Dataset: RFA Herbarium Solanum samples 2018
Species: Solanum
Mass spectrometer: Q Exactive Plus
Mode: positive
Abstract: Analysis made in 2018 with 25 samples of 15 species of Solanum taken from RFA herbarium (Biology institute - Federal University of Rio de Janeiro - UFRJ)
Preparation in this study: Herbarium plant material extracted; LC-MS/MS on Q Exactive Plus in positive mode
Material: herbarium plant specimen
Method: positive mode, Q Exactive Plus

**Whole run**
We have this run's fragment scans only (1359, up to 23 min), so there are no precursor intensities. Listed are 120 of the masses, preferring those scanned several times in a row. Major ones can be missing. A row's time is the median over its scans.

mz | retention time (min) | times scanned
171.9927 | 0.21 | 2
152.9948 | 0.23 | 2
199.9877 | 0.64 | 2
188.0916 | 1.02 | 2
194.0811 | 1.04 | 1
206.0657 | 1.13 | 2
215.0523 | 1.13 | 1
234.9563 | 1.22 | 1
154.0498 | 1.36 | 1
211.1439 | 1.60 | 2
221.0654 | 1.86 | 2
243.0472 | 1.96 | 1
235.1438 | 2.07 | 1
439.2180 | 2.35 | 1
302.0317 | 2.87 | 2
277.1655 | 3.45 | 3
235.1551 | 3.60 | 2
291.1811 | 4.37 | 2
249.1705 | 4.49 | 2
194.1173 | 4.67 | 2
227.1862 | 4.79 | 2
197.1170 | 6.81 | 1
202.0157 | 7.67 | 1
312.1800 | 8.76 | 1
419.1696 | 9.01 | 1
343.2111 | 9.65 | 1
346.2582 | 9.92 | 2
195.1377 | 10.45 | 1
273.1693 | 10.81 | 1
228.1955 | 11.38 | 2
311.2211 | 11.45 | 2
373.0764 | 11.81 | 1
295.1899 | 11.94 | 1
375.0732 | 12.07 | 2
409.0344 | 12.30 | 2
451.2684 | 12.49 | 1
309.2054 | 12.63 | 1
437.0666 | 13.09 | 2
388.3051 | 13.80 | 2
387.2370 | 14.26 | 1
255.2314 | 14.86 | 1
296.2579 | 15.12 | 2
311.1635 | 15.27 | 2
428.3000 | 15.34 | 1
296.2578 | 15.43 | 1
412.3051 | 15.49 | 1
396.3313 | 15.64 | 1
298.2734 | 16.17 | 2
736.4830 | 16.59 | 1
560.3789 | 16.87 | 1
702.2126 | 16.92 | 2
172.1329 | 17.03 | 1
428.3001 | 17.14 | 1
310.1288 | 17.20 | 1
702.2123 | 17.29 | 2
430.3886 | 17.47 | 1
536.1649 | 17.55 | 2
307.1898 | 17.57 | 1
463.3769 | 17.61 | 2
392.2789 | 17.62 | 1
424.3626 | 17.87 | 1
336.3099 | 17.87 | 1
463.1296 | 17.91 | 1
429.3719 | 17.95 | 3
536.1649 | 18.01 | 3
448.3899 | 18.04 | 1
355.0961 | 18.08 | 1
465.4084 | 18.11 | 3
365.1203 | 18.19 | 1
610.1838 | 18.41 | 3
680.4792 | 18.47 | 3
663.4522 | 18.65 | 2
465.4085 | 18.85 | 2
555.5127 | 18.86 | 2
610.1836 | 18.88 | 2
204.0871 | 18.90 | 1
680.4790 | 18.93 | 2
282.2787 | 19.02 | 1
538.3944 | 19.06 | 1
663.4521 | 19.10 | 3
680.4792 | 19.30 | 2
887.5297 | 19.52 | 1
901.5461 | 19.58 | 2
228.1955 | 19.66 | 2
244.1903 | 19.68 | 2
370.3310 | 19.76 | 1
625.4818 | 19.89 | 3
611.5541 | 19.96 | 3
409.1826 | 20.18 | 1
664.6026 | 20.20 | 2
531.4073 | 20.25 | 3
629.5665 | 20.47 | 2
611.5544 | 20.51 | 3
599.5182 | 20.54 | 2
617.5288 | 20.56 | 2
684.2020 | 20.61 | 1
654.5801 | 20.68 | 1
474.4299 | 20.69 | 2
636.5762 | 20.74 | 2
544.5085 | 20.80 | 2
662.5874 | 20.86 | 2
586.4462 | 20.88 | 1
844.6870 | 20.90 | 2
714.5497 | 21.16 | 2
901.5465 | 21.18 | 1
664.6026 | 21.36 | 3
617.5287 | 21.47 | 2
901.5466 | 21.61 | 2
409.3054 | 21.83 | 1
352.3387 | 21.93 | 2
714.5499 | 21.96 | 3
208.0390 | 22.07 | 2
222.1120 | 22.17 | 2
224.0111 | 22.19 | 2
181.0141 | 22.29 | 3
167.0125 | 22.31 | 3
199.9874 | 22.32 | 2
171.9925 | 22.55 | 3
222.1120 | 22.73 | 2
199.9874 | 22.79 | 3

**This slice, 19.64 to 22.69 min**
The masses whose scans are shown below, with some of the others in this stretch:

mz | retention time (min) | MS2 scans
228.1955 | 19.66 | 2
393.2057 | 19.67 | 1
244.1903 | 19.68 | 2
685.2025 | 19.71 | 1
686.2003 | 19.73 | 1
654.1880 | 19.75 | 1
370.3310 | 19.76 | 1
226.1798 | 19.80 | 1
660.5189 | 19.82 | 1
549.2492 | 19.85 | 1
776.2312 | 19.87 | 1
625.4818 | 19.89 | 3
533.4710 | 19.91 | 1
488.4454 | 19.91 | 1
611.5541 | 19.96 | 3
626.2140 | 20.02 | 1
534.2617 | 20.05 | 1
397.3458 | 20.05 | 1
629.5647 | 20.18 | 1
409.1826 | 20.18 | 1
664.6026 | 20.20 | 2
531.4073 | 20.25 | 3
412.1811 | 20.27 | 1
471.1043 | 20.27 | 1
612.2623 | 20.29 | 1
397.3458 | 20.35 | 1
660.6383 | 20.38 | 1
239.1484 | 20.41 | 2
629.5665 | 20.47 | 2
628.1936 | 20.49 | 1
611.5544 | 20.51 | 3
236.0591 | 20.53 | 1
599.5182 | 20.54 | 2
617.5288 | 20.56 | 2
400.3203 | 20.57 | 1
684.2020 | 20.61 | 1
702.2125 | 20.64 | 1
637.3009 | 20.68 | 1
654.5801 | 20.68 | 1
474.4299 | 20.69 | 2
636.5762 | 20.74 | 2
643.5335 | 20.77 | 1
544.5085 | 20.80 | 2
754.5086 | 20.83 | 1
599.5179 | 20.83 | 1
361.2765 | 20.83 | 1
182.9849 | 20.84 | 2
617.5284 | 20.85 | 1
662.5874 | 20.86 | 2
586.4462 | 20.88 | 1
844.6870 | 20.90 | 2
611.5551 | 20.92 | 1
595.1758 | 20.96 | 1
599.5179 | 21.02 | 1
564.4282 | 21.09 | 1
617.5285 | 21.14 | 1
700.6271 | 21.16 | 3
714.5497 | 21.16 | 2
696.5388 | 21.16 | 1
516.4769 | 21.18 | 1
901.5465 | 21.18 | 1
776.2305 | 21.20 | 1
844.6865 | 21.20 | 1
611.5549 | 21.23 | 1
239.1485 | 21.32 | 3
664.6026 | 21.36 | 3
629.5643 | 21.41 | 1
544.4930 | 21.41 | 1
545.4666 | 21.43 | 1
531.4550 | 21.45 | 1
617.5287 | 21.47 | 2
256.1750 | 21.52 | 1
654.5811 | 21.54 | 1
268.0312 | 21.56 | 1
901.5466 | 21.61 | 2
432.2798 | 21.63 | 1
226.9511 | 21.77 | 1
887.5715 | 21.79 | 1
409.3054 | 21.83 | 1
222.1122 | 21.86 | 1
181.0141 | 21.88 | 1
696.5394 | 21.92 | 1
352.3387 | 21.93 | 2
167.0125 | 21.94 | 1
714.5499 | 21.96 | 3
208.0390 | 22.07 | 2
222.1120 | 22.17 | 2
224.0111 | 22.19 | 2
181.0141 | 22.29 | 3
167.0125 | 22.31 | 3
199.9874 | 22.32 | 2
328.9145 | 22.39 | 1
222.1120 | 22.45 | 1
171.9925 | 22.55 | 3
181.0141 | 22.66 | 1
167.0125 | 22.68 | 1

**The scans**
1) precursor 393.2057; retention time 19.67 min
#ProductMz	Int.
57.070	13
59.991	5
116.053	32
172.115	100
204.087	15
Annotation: Likely formula C18H36N2OS3 ([M+H]+, ion C18H37N2OS3+).
Candidates for C18H36N2OS3 [M+H]+, with the chance of each:
- CCCCN(CCCC)C(=O)SSC(=S)N(CCCC)CCCC (in silico), p=0.16
- CCCCN(CCCC)C(=S)S(=O)C(=S)N(CCCC)CCCC (in silico), p=0.03
- none of these, p=0.81
Peaks:
- 204.087: C9H18NS2+
- 172.115: C9H18NS+
- 116.053: C5H10NS+
- 59.991: CH2NS+
- 57.070: C4H9+

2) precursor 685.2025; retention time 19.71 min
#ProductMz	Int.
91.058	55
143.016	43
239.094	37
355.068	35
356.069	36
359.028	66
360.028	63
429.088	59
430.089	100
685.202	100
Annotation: Reads as siloxane background ion. This scan alone may not settle the call.

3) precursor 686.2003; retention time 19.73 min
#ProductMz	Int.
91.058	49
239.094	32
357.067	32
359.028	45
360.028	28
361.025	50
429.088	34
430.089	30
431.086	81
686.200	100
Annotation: No confident formula. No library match.

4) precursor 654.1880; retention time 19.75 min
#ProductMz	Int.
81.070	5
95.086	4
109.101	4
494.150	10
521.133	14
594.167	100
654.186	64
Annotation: Neutral losses: C2H4O2 to 594.167. Tentative formulas, best first: C25H36NO19+, score 0.17. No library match.

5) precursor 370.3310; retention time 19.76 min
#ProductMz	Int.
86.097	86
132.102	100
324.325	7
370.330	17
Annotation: Likely formula C22H43NO3 ([M+H]+, ion C22H44NO3+).
Peaks:
- 370.330: C22H44NO3+ (precursor)
- 324.325: C21H42NO+ loss of CH2O2
- 132.102: C6H14NO2+
- 86.097: C5H12N+

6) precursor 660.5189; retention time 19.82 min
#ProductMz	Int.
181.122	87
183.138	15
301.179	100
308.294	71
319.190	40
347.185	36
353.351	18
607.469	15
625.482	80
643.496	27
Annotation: The ion is C40H70NO6+.
Peaks:
- 625.482: C40H65O5+ loss of H2O + NH3
- 347.185: C20H27O5+
- 319.190: C19H27O4+
- 308.294: C20H38NO+
- 301.179: C19H25O3+
- 183.138: C11H19O2+
- 181.122: C11H17O2+

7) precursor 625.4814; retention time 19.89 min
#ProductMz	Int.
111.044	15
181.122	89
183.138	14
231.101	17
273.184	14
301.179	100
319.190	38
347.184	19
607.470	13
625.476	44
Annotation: Tentative composition C40H65O5+.
Peaks:
- 625.476: C40H65O5+ (precursor)
- 607.470: C40H63O4+ loss of H2O
- 347.184: C20H27O5+
- 319.190: C19H27O4+
- 301.179: C19H25O3+
- 273.184: C18H25O2+
- 231.101: C14H15O3+
- 183.138: C11H19O2+
- 181.122: C11H17O2+
- 111.044: C6H7O2+

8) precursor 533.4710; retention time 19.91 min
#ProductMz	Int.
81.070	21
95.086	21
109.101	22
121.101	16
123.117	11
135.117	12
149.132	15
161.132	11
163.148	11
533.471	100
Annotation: Formula only (level 4): ion C38H61O+; adduct uncertain.
Peaks:
- 533.471: C38H61O+ (precursor)
- 163.148: C12H19+
- 161.132: C12H17+
- 149.132: C11H17+
- 135.117: C10H15+
- 123.117: C9H15+
- 121.101: C9H13+
- 109.101: C8H13+
- 95.086: C7H11+
- 81.070: C6H9+

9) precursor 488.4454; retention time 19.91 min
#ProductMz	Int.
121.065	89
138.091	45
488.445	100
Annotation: The ion is C32H58NO2+.
Peaks:
- 488.445: C32H58NO2+ (precursor)
- 138.091: C8H12NO+
- 121.065: C8H9O+

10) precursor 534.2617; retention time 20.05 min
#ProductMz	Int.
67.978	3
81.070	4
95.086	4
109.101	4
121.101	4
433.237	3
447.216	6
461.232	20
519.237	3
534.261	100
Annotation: Small ions: 121.101 C9H13+, 109.101 C8H13+, 95.086 C7H11+, 81.070 C6H9+. No confident formula. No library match.

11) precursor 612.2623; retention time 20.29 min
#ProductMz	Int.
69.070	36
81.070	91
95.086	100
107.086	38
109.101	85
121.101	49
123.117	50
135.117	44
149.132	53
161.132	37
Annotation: Small ions: 161.132 C12H17+, 149.132 C11H17+, 135.117 C10H15+, 123.117 C9H15+, 121.101 C9H13+, 109.101 C8H13+, 107.086 C8H11+, 95.086 C7H11+, 81.070 C6H9+, 69.070 C5H9+. Tentative formulas, best first: C29H42NO13+, score 0.17. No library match.

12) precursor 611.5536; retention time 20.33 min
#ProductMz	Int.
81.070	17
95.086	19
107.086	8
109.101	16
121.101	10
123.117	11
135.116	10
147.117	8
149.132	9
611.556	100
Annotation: Tentative formulas, best first: C45H71+, score 0.57. Under C45H71+: peaks explained: 149.132 C11H17+, 147.117 C11H15+, 135.116 C10H15+, 123.117 C9H15+, 121.101 C9H13+, 109.101 C8H13+, 107.086 C8H11+, 95.086 C7H11+, 81.070 C6H9+. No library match.

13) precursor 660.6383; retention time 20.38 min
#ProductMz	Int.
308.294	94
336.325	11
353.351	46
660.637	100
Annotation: Likely formula C42H82N3O2 ([M]+, ion C42H82N3O2+).
Candidates, with the chance of each:
- dimethyl-bis[2-[[(Z)-octadec-9-enoyl]amino]ethyl]azanium, CCCCCCCCC=CCCCCCCCC(=O)NCC[N+](C)(C)CCNC(=O)CCCCCCCC=CCCCCCCCC as [M]+, p=0.24
- CCCCCCCCC=CCCCCCCCC(=O)NCCN(CC)CCNC(=O)CCCCCCCC=CCCCCCCCC as [M+H]+, p=0.05
- none of these, p=0.71
Peaks:
- 660.637: C42H82N3O2+ (precursor)
- 353.351: C22H45N2O+
- 336.325: C22H42NO+
- 308.294: C20H38NO+

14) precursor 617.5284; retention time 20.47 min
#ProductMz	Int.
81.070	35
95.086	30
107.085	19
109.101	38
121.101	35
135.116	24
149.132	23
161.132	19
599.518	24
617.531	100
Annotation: Precursor ion composition C43H69O2+; no structure assigned.
Peaks:
- 617.531: C43H69O2+ (precursor)
- 599.518: C43H67O+ loss of H2O
- 161.132: C12H17+
- 149.132: C11H17+
- 135.116: C10H15+
- 121.101: C9H13+
- 109.101: C8H13+
- 107.085: C8H11+
- 95.086: C7H11+
- 81.070: C6H9+

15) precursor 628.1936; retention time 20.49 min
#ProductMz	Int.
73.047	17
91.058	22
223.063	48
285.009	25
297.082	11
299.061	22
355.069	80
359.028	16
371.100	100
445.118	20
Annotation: Reads as siloxane background ion.

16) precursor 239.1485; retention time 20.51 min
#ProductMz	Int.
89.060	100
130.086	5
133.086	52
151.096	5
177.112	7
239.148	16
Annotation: [M+H]+ of C10H22O6, probably pentaethylene glycol, OCCOCCOCCOCCOCCO. Class: Organooxygen compounds.
Candidates for C10H22O6 [M+H]+, with the chance of each:
- pentaethylene glycol, OCCOCCOCCOCCOCCO, p=0.90
- none of these, p=0.10
Peaks:
- 239.148: C10H23O6+ (precursor)
- 177.112: C8H17O4+ (piece *CCOCCOCCOCCO)
- 151.096: C6H15O4+ (piece *OCCOCCOCCO)
- 133.086: C6H13O3+ (piece *CCOCCOCCO)
- 89.060: C4H9O2+ (piece *CCOCCO)

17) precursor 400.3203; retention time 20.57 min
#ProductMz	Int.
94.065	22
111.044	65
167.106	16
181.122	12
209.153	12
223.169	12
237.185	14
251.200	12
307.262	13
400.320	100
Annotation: Tentative composition C26H42NO2+.
Peaks:
- 400.320: C26H42NO2+ (precursor)
- 307.262: C20H35O2+ loss of C6H7N
- 251.200: C16H27O2+
- 237.185: C15H25O2+
- 223.169: C14H23O2+
- 209.153: C13H21O2+
- 181.122: C11H17O2+
- 167.106: C10H15O2+
- 111.044: C6H7O2+
- 94.065: C6H8N+

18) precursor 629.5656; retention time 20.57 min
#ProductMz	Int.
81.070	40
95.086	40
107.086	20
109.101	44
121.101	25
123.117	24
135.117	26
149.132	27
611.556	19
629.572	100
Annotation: Neutral losses: H2O to 611.556. Small ions: 149.132 C11H17+, 135.117 C10H15+, 123.117 C9H15+, 121.101 C9H13+, 109.101 C8H13+, 107.086 C8H11+, 95.086 C7H11+, 81.070 C6H9+. No confident formula. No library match.

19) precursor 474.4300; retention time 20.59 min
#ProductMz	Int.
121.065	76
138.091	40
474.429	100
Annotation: [M+H]+ of C31H55NO2; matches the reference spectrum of CCCCCCCCCCCCCCCCCCCCCCC(=O)NCCc1ccc(O)cc1. Chain isomers are possible.
Peaks:
- 474.429: C31H56NO2+ (precursor)
- 138.091: C8H12NO+
- 121.065: C8H9O+

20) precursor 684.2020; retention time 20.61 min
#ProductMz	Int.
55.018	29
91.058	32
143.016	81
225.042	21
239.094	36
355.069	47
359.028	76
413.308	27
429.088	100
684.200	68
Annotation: Reads as siloxane background ion.

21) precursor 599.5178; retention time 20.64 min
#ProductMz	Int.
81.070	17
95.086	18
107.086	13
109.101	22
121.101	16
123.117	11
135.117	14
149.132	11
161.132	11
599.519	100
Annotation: Tentative formulas, best first: C43H67O+, score 0.71. Under C43H67O+: fragment formulas: 161.132 C12H17+, 149.132 C11H17+, 135.117 C10H15+, 123.117 C9H15+, 121.101 C9H13+, 109.101 C8H13+, 107.086 C8H11+, 95.086 C7H11+, 81.070 C6H9+. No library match.

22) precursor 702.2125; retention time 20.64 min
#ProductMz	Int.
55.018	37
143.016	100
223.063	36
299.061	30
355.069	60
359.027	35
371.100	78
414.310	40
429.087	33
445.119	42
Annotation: No confident formula. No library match.

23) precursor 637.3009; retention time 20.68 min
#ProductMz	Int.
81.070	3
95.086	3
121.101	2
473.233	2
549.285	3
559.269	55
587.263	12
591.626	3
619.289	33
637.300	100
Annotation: Likely formula C37H40N4O6 ([M+H]+, ion C37H41N4O6+).
Peaks:
- 637.300: C37H41N4O6+ (precursor)
- 619.289: C37H39N4O5+ loss of H2O
- 587.263: C36H35N4O4+
- 559.269: C35H35N4O3+ loss of C2H6O3
- 549.285: C34H37N4O3+ loss of C3H4O3
- 121.101: C9H13+
- 95.086: C7H11+
- 81.070: C6H9+

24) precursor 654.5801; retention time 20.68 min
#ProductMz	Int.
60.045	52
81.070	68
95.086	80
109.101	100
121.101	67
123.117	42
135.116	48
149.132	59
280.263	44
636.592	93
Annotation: Tentative composition C43H76NO3+. Another ion of the same compound would help confirm this.
Peaks:
- 280.263: C18H34NO+
- 149.132: C11H17+
- 135.116: C10H15+
- 123.117: C9H15+
- 121.101: C9H13+
- 109.101: C8H13+
- 95.086: C7H11+
- 81.070: C6H9+
- 60.045: C2H6NO+

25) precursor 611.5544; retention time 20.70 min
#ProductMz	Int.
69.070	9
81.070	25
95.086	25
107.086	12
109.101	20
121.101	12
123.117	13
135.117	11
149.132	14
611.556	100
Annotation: Tentative formulas, best first: C45H71+, score 0.71. Under C45H71+: assigned ions: 149.132 C11H17+, 135.117 C10H15+, 123.117 C9H15+, 121.101 C9H13+, 109.101 C8H13+, 107.086 C8H11+, 95.086 C7H11+, 81.070 C6H9+, 69.070 C5H9+. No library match.

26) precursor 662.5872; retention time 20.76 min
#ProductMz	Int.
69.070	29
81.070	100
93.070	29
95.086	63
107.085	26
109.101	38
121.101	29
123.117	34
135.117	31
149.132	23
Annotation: Tentative composition C45H76NO2+.
Peaks:
- 149.132: C11H17+
- 135.117: C10H15+
- 123.117: C9H15+
- 121.101: C9H13+
- 109.101: C8H13+
- 107.085: C8H11+
- 95.086: C7H11+
- 93.070: C7H9+
- 81.070: C6H9+
- 69.070: C5H9+

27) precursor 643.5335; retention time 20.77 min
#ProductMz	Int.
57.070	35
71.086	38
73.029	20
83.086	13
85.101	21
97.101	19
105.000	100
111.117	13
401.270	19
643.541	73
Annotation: Small ions: 111.117 C8H15+, 97.101 C7H13+, 85.101 C6H13+, 73.029 C3H5O2+, 71.086 C5H11+. No confident formula. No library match.

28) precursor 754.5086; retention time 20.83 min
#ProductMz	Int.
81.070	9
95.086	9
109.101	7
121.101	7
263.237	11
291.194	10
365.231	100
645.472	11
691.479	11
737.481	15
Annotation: Likely formula C41H68O11 ([M+NH4]+, ion C41H72NO11+).
Peaks:
- 737.481: C41H69O11+ loss of NH3
- 691.479: C40H67O9+ loss of CH5NO2
- 645.472: C39H65O7+
- 365.231: C21H33O5+
- 263.237: C18H31O+
- 121.101: C9H13+
- 109.101: C8H13+
- 95.086: C7H11+
- 81.070: C6H9+

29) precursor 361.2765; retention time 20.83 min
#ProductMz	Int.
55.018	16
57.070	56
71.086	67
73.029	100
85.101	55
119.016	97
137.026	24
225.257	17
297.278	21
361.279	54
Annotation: Small ions: 85.101 C6H13+. No confident formula. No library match.

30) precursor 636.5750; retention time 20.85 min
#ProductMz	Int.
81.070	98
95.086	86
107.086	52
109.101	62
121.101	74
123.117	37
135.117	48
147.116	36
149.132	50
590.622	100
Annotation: Small ions: 149.132 C11H17+, 147.116 C11H15+, 135.117 C10H15+, 123.117 C9H15+, 121.101 C9H13+, 109.101 C8H13+, 107.086 C8H11+, 95.086 C7H11+, 81.070 C6H9+. No confident formula. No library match.

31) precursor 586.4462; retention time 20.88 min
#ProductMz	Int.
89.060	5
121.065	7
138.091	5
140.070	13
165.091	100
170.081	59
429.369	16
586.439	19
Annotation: Tentative formulas, best first: C36H60NO5+, score 0.88. The first would be C36H56O5 as [M+NH4]+. Under C36H60NO5+: assigned ions: 170.081 C8H12NO3+, 165.091 C10H13O2+, 121.065 C8H9O+. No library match.

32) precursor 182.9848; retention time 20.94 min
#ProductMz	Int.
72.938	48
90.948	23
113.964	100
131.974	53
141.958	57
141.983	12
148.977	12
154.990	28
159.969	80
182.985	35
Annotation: Reads as inorganic or metal-containing ion.

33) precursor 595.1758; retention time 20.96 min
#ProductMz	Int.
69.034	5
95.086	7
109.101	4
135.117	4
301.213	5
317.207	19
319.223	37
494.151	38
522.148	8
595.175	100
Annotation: Small ions: 135.117 C10H15+, 109.101 C8H13+, 95.086 C7H11+, 69.034 C4H5O+. No confident formula. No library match.

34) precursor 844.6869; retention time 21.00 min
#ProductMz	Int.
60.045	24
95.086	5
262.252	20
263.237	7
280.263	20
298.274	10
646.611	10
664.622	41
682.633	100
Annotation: Tentatively the lipid HexCer 42:1;O4 (C48H93NO10, [M+H]+).
Peaks:
- 682.633: C42H84NO5+
- 664.622: C42H82NO4+
- 646.611: C42H80NO3+
- 298.274: C18H36NO2+
- 280.263: C18H34NO+
- 263.237: C18H31O+
- 262.252: C18H32N+
- 95.086: C7H11+
- 60.045: C2H6NO+

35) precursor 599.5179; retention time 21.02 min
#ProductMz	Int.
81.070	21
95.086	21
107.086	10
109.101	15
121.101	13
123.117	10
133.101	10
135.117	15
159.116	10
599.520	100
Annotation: Tentative formulas, best first: C43H67O+, score 0.75. Under C43H67O+: peaks explained: 159.116 C12H15+, 135.117 C10H15+, 133.101 C10H13+, 123.117 C9H15+, 121.101 C9H13+, 109.101 C8H13+, 107.086 C8H11+, 95.086 C7H11+, 81.070 C6H9+. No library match.

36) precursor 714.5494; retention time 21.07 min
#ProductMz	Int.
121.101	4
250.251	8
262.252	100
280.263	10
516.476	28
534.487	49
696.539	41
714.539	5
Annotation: Likely formula C40H75NO9 ([M+H]+, ion C40H76NO9+).
Peaks:
- 696.539: C40H74NO8+ loss of H2O
- 534.487: C34H64NO3+
- 516.476: C34H62NO2+
- 280.263: C18H34NO+
- 262.252: C18H32N+
- 121.101: C9H13+

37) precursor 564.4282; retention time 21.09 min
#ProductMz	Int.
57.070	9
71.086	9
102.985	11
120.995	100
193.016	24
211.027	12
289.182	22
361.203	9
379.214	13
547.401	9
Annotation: The ion is C30H62NO6S+.
Peaks:
- 547.401: C30H59O6S+ loss of NH3
- 379.214: C18H35O6S+
- 211.027: C6H11O6S+
- 193.016: C6H9O5S+
- 120.995: C3H5O3S+
- 102.985: C3H3O2S+
- 71.086: C5H11+
- 57.070: C4H9+

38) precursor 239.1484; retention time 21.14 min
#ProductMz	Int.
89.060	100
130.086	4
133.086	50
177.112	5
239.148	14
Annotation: [M+H]+ of C10H22O6, probably pentaethylene glycol, OCCOCCOCCOCCOCCO. Class: Organooxygen compounds.
Candidates for C10H22O6 [M+H]+, with the chance of each:
- pentaethylene glycol, OCCOCCOCCOCCOCCO, p=0.90
- none of these, p=0.10
Peaks:
- 239.148: C10H23O6+ (precursor)
- 177.112: C8H17O4+ (piece *CCOCCOCCOCCO)
- 133.086: C6H13O3+ (piece *CCOCCOCCO)
- 89.060: C4H9O2+ (piece *CCOCCO)

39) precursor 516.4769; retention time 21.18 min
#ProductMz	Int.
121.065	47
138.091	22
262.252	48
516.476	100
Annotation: The ion is C34H62NO2+. Class: Phenols.
Peaks:
- 516.476: C34H62NO2+ (precursor)
- 262.252: C18H32N+
- 138.091: C8H12NO+
- 121.065: C8H9O+

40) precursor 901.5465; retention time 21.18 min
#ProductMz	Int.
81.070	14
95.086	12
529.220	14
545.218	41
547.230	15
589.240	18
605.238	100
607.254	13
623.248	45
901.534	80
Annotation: Likely formula C55H72N4O7 ([M+H]+, ion C55H73N4O7+).
Candidates for C55H72N4O7 [M+H]+, with the chance of each:
- C=Cc1c(C)c2cc3nc(c4c5[nH]c(cc6nc(cc1[nH]2)C(C=O)=C6CC)c(C)c5C(=O)C4(O)C(=O)OC)C(CCC(=O)OCC=C(C)CCCC(C)CCCC(C)CCCC(C)C)C3C, p=0.26
- none of these, p=0.74
Peaks:
- 623.248: C35H35N4O7+
- 607.254: C35H35N4O6+
- 605.238: C35H33N4O6+
- 547.230: C30H33N3O7+•
- 545.218: C33H29N4O4+
- 529.220: C32H33O7+
- 95.086: C7H11+
- 81.070: C6H9+

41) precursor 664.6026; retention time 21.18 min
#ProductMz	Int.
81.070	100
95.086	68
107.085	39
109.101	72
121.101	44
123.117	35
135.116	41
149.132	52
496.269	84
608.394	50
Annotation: Tentative composition C45H78NO2+. This scan alone may not settle the call.
Peaks:
- 149.132: C11H17+
- 135.116: C10H15+
- 123.117: C9H15+
- 121.101: C9H13+
- 109.101: C8H13+
- 107.085: C8H11+
- 95.086: C7H11+
- 81.070: C6H9+

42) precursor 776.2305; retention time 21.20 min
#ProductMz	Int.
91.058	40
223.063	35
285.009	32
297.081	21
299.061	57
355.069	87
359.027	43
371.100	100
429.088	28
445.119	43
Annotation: Reads as siloxane background ion.

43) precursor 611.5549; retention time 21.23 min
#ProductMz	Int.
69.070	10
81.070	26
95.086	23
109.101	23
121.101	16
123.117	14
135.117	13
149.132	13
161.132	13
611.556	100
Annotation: Small ions: 161.132 C12H17+, 149.132 C11H17+, 135.117 C10H15+, 123.117 C9H15+, 121.101 C9H13+, 109.101 C8H13+, 95.086 C7H11+, 81.070 C6H9+, 69.070 C5H9+. Tentative formulas, best first: C45H71+, score 0.24. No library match.

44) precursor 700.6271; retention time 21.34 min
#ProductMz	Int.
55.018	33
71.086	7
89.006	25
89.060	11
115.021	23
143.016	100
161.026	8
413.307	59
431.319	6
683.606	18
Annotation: Small ions: 89.060 C4H9O2+. No confident formula. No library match.

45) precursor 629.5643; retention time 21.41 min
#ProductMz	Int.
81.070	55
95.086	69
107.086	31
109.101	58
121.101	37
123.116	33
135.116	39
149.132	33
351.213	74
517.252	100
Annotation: Small ions: 149.132 C11H17+, 135.116 C10H15+, 123.116 C9H15+, 121.101 C9H13+, 109.101 C8H13+, 107.086 C8H11+, 95.086 C7H11+, 81.070 C6H9+. No confident formula. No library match.

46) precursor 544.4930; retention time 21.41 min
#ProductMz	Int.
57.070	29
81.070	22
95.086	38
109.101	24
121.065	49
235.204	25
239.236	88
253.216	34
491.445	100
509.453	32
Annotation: The ion is C32H66NO5+.
Peaks:
- 491.445: C32H59O3+ loss of 2 H2O + NH3
- 253.216: C16H29O2+
- 239.236: C16H31O+
- 121.065: C8H9O+
- 109.101: C8H13+
- 95.086: C7H11+
- 81.070: C6H9+
- 57.070: C4H9+

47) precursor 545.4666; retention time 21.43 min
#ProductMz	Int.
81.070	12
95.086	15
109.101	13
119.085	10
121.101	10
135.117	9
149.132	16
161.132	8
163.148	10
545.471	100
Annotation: Small ions: 163.148 C12H19+, 161.132 C12H17+, 149.132 C11H17+, 135.117 C10H15+, 121.101 C9H13+, 119.085 C9H11+, 109.101 C8H13+, 95.086 C7H11+, 81.070 C6H9+. No confident formula. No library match.

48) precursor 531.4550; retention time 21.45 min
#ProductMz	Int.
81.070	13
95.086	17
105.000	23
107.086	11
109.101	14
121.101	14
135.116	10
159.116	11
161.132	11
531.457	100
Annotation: Small ions: 161.132 C12H17+, 159.116 C12H15+, 135.116 C10H15+, 121.101 C9H13+, 109.101 C8H13+, 107.086 C8H11+, 95.086 C7H11+, 81.070 C6H9+. Tentative formulas, best first: C30H63N2O3S+, score 0.09. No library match.

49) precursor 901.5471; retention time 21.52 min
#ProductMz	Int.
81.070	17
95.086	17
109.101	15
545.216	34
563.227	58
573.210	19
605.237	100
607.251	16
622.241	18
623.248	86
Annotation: Tentative composition C55H73N4O7+.
Candidates for C55H72N4O7 [M+H]+, with the chance of each:
- C=Cc1c(C)c2cc3nc(c4c5[nH]c(cc6nc(cc1[nH]2)C(C=O)=C6CC)c(C)c5C(=O)C4(O)C(=O)OC)C(CCC(=O)OCC=C(C)CCCC(C)CCCC(C)CCCC(C)C)C3C, p=0.24
- none of these, p=0.76
Peaks:
- 623.248: C35H35N4O7+
- 622.241: C35H34N4O7+•
- 605.237: C35H33N4O6+
- 563.227: C33H31N4O5+
- 545.216: C30H31N3O7+•
- 109.101: C8H13+
- 95.086: C7H11+
- 81.070: C6H9+

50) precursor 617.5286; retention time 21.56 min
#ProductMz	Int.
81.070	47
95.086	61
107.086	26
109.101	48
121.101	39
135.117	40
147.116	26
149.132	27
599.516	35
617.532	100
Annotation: The ion is best explained as C43H69O2+.
Peaks:
- 617.532: C43H69O2+ (precursor)
- 599.516: C43H67O+ loss of H2O
- 149.132: C11H17+
- 147.116: C11H15+
- 135.117: C10H15+
- 121.101: C9H13+
- 109.101: C8H13+
- 107.086: C8H11+
- 95.086: C7H11+
- 81.070: C6H9+

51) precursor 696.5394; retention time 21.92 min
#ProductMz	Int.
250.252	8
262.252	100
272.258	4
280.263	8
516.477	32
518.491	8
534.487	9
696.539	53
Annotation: The ion is C40H74NO8+.
Peaks:
- 696.539: C40H74NO8+ (precursor)
- 534.487: C34H64NO3+
- 518.491: C34H64NO2+
- 516.477: C34H62NO2+
- 280.263: C18H34NO+
- 272.258: C16H34NO2+
- 262.252: C18H32N+
- 250.252: C17H32N+

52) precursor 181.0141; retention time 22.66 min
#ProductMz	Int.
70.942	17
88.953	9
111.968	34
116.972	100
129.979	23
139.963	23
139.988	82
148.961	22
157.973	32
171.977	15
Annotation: Reads as inorganic or metal-containing ion.

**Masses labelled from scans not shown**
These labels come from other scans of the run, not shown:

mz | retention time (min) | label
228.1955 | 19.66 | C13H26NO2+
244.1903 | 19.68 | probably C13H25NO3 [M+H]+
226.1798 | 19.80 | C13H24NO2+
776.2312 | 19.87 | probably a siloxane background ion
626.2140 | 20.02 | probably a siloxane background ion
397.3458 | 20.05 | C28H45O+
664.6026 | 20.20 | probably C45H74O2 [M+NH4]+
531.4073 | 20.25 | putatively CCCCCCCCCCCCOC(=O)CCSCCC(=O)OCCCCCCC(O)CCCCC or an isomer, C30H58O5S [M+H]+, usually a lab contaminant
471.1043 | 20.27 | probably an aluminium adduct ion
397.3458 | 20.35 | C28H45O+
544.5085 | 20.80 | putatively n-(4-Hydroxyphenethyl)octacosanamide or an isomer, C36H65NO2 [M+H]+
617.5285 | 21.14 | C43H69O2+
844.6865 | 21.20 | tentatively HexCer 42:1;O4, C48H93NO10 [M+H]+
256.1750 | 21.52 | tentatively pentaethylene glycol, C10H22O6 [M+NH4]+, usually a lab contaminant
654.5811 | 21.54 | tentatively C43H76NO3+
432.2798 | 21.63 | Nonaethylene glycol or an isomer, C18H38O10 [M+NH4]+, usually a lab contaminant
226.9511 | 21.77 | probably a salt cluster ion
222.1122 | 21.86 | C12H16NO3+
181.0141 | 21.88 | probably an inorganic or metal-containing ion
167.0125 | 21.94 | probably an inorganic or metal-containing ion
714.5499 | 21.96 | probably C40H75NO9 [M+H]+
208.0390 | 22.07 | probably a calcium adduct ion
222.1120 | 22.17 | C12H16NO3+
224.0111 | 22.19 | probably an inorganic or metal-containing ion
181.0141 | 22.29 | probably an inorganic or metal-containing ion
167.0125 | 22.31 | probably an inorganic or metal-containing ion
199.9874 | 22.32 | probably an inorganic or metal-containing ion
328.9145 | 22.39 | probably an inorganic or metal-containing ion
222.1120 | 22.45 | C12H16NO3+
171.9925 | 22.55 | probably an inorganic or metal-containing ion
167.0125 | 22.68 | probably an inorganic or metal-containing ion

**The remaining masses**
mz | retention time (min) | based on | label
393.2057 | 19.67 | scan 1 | probably C18H36N2OS3 [M+H]+
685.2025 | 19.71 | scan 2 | probably a siloxane background ion
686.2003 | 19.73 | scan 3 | unknown
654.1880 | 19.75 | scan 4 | unknown
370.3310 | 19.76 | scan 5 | probably C22H43NO3 [M+H]+
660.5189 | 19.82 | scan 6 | C40H70NO6+
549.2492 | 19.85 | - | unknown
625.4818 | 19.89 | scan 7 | tentatively C40H65O5+
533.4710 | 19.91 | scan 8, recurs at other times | C38H61O+ (perhaps background, or a peak's tail)
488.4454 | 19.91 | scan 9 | C32H58NO2+
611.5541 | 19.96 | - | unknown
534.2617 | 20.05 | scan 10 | unknown
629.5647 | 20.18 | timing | probably [M+H-H2O]+ of the molecule that gives 664.6026 (C45H74O2)
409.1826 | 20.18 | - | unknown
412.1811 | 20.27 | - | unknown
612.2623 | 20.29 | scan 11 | unknown
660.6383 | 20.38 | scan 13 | probably C42H82N3O2 [M]+
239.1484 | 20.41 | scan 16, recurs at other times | likely pentaethylene glycol, C10H22O6 [M+H]+, usually a lab contaminant (perhaps background, or a peak's tail)
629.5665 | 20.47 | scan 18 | unknown
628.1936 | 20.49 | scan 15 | probably a siloxane background ion
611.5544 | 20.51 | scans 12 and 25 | unknown
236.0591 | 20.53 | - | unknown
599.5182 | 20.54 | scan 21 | unknown
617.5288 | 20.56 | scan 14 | C43H69O2+
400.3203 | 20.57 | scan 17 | tentatively C26H42NO2+
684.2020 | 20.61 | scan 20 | probably a siloxane background ion
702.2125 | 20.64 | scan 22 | unknown
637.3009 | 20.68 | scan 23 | probably C37H40N4O6 [M+H]+
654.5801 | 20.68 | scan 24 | tentatively C43H76NO3+
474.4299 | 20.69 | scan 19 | putatively CCCCCCCCCCCCCCCCCCCCCCC(=O)NCCc1ccc(O)cc1 or an isomer, C31H55NO2 [M+H]+
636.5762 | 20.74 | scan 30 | unknown
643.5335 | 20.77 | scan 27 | unknown
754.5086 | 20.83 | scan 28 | probably C41H68O11 [M+NH4]+
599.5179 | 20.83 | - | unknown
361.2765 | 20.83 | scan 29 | unknown
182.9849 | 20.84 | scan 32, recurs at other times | probably an inorganic or metal-containing ion (perhaps background, or a peak's tail)
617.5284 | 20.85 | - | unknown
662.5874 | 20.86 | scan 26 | tentatively C45H76NO2+
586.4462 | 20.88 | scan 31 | unknown
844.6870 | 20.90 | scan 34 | tentatively HexCer 42:1;O4, C48H93NO10 [M+H]+
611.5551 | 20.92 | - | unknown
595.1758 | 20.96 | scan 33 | unknown
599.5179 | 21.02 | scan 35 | unknown
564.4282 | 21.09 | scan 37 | C30H62NO6S+
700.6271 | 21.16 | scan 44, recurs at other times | unknown (perhaps background, or a peak's tail)
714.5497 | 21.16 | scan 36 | probably C40H75NO9 [M+H]+
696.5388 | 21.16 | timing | probably [M+H-H2O]+ of the molecule that gives 714.5497 (C40H75NO9)
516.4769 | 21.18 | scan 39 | C34H62NO2+
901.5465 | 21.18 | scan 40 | probably C55H72N4O7 [M+H]+
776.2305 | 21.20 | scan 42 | probably a siloxane background ion
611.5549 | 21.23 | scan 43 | unknown
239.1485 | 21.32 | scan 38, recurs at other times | likely pentaethylene glycol, C10H22O6 [M+H]+, usually a lab contaminant (perhaps background, or a peak's tail)
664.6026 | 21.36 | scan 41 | tentatively C45H78NO2+
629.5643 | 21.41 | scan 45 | unknown
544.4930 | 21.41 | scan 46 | C32H66NO5+
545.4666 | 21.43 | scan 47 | unknown
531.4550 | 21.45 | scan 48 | unknown
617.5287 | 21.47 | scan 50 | C43H69O2+
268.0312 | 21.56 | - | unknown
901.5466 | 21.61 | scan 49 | tentatively C55H73N4O7+
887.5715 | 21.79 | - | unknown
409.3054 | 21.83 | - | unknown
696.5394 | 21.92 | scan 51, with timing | probably [M+H-H2O]+ of the molecule that gives 714.5499 (C40H75NO9)
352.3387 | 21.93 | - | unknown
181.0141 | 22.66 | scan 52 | probably an inorganic or metal-containing ion

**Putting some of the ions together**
- At 20.20 min, 2 masses probably come from one molecule, C45H74O2: 664.6026 [M+NH4]+ and 629.5647 [M+H-H2O]+.
- At 21.16 min, 2 masses probably come from one molecule, C40H75NO9: 714.5497 [M+H]+ and 696.5388 [M+H-H2O]+.
- At 21.96 min, 2 masses probably come from one molecule, C40H75NO9: 714.5499 [M+H]+ and 696.5394 [M+H-H2O]+.